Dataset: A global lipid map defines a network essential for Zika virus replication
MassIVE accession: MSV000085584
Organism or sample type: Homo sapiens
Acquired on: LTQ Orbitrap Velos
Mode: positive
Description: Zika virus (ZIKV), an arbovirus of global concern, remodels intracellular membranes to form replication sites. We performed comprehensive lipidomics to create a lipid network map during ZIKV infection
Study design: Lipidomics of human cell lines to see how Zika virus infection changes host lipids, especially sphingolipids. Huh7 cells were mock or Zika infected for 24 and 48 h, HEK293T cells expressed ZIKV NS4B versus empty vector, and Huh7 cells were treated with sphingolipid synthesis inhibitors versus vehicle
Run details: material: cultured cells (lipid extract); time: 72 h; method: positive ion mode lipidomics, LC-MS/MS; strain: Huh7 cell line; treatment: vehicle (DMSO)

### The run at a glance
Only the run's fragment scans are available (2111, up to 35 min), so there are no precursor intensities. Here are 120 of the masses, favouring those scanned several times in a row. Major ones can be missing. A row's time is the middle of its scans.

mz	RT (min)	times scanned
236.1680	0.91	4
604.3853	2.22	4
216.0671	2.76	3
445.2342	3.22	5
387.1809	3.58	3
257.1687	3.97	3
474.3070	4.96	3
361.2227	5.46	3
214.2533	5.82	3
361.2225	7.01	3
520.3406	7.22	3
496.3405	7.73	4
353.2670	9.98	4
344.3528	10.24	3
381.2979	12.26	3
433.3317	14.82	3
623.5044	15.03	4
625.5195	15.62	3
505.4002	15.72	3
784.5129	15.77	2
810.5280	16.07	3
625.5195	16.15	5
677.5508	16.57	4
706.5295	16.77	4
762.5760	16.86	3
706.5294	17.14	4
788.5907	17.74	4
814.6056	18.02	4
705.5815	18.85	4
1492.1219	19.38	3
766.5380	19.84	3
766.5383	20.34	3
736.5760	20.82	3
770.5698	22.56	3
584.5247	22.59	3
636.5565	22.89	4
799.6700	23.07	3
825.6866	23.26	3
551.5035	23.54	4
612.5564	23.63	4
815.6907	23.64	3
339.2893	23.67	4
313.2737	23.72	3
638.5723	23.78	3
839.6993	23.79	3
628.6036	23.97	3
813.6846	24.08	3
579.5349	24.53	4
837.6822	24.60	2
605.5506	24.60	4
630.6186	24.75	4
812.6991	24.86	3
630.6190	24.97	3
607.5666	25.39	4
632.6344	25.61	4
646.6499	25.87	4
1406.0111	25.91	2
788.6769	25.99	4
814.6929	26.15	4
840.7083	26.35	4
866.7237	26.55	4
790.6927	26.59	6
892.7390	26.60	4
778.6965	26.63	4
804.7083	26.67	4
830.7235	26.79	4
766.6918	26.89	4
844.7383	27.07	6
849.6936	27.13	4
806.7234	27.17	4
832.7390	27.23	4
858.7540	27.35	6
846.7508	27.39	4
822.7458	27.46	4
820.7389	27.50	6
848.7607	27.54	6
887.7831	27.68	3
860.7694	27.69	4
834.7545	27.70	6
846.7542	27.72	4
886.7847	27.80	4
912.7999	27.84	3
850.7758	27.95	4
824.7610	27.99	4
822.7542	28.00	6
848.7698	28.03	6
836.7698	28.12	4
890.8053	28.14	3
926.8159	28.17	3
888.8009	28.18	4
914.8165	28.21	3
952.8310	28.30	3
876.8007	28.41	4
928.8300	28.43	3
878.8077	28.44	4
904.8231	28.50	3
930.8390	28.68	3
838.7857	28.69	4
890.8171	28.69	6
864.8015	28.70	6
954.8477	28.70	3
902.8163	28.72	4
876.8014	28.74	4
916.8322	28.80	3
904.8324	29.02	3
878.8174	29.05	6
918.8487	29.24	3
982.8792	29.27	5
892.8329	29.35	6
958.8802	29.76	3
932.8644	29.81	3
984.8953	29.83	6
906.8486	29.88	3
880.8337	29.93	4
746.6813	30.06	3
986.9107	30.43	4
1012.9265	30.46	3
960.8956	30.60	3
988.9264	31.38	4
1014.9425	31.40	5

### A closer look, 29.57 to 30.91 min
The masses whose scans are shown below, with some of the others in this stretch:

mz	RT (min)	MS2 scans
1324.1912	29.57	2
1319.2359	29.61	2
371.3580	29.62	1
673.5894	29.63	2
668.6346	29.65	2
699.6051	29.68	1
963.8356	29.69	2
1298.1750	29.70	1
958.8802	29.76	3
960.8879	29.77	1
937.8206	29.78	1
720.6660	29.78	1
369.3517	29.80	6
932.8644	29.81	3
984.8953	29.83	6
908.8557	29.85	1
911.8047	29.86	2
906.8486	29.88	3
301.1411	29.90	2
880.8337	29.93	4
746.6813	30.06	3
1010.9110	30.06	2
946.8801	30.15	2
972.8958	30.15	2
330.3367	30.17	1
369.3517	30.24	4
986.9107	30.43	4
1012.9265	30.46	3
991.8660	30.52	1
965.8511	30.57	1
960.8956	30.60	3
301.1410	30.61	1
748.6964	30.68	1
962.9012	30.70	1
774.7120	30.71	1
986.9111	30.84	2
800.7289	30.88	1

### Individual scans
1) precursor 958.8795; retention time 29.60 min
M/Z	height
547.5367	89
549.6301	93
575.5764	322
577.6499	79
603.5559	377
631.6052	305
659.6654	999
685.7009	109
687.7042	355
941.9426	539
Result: Ion formula probably C61H116NO6+.

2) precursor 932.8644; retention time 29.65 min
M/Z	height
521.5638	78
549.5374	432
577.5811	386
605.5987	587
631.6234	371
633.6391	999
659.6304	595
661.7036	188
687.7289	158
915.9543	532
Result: Ion formula probably C59H114NO6+. A better scan would help confirm this.

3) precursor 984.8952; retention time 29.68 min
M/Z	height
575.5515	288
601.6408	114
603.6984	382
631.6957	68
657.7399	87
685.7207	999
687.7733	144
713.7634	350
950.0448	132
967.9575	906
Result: Ion formula probably C63H118NO6+.

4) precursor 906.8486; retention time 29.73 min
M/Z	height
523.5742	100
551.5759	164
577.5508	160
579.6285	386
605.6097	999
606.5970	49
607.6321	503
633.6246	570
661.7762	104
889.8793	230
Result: Ion formula probably C57H112NO6+.

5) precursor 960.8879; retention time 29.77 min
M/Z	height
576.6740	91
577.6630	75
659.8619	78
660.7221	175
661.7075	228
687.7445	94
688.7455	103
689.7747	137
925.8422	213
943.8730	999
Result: Ion formula probably C61H116NO6+. The selected precursor is its M+2 isotope peak.

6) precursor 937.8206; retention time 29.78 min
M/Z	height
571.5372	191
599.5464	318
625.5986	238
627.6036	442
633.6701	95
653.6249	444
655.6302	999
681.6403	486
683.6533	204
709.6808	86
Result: Ion formula probably C59H110NaO6+. Another ion of the same compound would help confirm this.

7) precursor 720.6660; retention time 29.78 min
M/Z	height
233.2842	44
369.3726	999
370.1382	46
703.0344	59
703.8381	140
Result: Likely the lipid CE 22:3 (C49H82O2, [M+NH4]+). A better scan would help confirm this.
Peak assignments:
- 369.3726: C24H49O2+

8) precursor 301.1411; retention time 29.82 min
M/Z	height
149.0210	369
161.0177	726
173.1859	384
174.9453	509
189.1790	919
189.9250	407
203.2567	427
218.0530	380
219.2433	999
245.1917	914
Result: Ion formula probably C16H22NaO4+. Much of the strong signal is not assigned to this ion.

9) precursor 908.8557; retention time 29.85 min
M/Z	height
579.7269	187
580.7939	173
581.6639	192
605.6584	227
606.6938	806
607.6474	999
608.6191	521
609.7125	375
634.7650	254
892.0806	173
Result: Ion formula probably C57H112NO6+. The selected precursor is its M+2 isotope peak.

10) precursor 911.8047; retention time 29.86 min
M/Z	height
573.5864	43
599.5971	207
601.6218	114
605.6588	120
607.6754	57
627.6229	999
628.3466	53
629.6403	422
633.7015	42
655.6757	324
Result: Ion formula probably C57H108NaO6+. A better scan would help confirm this.

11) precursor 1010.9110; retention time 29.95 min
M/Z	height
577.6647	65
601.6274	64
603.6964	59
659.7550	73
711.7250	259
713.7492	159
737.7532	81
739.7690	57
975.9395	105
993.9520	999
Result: Ion formula probably C65H120NO6+. Much of the strong signal is not assigned to this ion.

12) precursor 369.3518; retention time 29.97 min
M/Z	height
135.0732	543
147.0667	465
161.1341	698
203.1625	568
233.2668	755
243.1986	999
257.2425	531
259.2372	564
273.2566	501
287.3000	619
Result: Composition C27H45+; not identified further. A better scan would help confirm this. Much of the strong signal is not assigned to this ion.

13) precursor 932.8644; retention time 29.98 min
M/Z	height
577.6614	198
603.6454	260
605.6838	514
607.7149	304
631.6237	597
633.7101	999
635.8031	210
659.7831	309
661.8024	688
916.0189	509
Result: Ion formula probably C59H114NO6+.

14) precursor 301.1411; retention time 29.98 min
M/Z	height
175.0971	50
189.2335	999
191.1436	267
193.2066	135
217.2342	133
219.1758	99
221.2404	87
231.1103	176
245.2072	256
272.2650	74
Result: Ion formula probably C16H22NaO4+. A better scan would help confirm this. Much of the strong signal is not assigned to this ion.

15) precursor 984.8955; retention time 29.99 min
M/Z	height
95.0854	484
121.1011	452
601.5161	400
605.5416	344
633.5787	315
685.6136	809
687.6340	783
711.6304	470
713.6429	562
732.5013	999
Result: Composition C63H118NO6+; not identified further.

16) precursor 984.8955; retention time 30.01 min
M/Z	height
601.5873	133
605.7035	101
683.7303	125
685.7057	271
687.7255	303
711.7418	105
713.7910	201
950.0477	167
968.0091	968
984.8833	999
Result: Ion formula probably C63H118NO6+.

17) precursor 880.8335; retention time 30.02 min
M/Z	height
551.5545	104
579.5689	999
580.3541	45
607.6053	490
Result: Composition C55H110NO6+; not identified further. A better scan would help confirm this.

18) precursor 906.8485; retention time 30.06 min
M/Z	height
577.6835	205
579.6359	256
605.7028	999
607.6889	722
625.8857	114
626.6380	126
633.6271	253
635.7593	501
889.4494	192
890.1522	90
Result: Ion formula probably C57H112NO6+.

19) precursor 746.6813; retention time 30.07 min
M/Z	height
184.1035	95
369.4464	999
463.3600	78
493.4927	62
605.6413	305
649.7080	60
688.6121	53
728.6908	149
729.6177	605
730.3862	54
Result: Ion formula probably C51H88NO2+. A better scan would help confirm this.

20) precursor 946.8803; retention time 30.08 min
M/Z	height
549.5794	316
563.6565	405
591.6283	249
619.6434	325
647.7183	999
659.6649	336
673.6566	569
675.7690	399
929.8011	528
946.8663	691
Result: Ion formula probably C60H116NO6+.

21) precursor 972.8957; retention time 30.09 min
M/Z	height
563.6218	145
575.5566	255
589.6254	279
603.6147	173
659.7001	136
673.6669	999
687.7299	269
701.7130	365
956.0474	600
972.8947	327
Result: Ion formula probably C62H118NO6+.

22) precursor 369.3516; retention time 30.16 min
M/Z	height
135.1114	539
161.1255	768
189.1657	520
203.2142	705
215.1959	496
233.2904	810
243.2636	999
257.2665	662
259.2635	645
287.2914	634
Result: Composition C27H45+; not identified further. A better scan would help confirm this. Much of the strong signal is not assigned to this ion.

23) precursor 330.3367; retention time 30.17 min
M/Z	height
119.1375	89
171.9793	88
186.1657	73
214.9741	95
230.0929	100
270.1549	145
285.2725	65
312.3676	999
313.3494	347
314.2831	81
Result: Ion formula probably C20H44NO2+.

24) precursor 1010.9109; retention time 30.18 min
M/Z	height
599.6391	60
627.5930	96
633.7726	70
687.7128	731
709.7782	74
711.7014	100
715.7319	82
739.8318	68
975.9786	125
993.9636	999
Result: Ion formula probably C65H120NO6+. Much of the strong signal is not assigned to this ion.

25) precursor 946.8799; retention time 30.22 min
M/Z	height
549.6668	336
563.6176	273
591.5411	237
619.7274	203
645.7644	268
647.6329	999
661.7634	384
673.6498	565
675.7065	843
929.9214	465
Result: Ion formula probably C60H116NO6+.

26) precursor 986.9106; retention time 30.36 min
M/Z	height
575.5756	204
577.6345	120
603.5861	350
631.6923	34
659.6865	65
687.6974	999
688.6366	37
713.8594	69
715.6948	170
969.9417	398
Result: Ion formula probably C63H120NO6+.

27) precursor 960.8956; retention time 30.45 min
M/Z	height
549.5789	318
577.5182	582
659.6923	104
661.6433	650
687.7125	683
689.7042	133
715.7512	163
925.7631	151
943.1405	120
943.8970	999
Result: Ion formula probably C61H118NO6+.

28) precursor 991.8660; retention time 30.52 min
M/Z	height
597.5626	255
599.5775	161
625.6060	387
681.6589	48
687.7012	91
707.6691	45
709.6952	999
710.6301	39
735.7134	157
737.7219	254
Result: Composition C63H116NaO6+; not identified further. A better scan would help confirm this.

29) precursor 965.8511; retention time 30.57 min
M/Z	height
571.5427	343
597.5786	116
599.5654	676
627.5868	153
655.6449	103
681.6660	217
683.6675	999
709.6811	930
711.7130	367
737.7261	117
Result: Ion formula probably C61H114NaO6+.
Peak assignments:
- 571.5427: C37H72NaO2+
- 683.6675: C45H88NaO2+
- 709.6811: C47H90NaO2+

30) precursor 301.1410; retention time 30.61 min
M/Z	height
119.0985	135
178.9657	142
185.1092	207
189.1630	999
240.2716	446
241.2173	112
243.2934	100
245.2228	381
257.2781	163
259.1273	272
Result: Ion formula probably C16H22NaO4+. A better scan would help confirm this. Much of the strong signal is not assigned to this ion.

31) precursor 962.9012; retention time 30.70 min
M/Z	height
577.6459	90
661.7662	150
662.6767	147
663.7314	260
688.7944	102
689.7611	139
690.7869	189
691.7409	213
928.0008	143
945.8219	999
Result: Ion formula probably C61H118NO6+. The selected precursor is its M+2 isotope peak.

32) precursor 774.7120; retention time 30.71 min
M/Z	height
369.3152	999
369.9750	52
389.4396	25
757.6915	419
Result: Likely the lipid CE 26:4 (C53H88O2, [M+NH4]+). A better scan would help confirm this.
Peak assignments:
- 369.3152: C26H41O+

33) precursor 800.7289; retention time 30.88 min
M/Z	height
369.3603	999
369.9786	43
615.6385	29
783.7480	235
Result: Ion formula probably C55H94NO2+.

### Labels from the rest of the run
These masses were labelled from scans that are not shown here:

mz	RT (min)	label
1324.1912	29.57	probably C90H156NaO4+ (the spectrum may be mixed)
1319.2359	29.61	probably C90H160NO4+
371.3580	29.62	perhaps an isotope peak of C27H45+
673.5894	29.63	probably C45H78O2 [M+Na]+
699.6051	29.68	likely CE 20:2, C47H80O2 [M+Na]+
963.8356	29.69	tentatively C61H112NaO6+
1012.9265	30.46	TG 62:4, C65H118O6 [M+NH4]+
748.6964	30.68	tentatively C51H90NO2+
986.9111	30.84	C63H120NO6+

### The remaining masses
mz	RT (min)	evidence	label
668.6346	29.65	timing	probably [M+NH4]+ of the molecule that gives 673.5894 (C45H78O2)
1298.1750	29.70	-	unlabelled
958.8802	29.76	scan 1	tentatively C61H116NO6+
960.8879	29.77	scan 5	perhaps an isotope peak of C61H116NO6+
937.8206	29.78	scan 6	tentatively C59H110NaO6+
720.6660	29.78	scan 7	likely CE 22:3, C49H82O2 [M+NH4]+
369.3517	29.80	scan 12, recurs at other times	probably C27H45+ (the spectrum may be mixed) (perhaps background, or a peak's tail)
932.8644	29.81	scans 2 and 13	tentatively C59H114NO6+
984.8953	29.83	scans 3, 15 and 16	tentatively C63H118NO6+
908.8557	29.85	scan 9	perhaps an isotope peak of C57H112NO6+
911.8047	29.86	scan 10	tentatively C57H108NaO6+
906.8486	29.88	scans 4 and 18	tentatively C57H112NO6+
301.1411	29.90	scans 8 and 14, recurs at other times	tentatively C16H22NaO4+ (the spectrum may be mixed) (perhaps background, or a peak's tail)
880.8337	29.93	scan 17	probably C55H110NO6+
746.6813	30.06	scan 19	tentatively C51H88NO2+
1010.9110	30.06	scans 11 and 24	tentatively C65H120NO6+ (the spectrum may be mixed)
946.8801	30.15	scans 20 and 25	tentatively C60H116NO6+
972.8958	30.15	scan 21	tentatively C62H118NO6+
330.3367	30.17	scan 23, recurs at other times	tentatively C20H44NO2+ (perhaps background, or a peak's tail)
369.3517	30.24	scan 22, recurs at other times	probably C27H45+ (the spectrum may be mixed) (perhaps background, or a peak's tail)
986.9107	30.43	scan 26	tentatively C63H120NO6+
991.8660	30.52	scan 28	probably C63H116NaO6+
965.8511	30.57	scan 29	tentatively C61H114NaO6+
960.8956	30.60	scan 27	tentatively C61H118NO6+
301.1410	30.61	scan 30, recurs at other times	tentatively C16H22NaO4+ (the spectrum may be mixed) (perhaps background, or a peak's tail)
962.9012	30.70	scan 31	perhaps an isotope peak of C61H118NO6+
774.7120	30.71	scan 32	likely CE 26:4, C53H88O2 [M+NH4]+
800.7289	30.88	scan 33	tentatively C55H94NO2+

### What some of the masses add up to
- At 29.63 min, 2 masses probably come from one molecule, C45H78O2: 673.5894 [M+Na]+ and 668.6346 [M+NH4]+.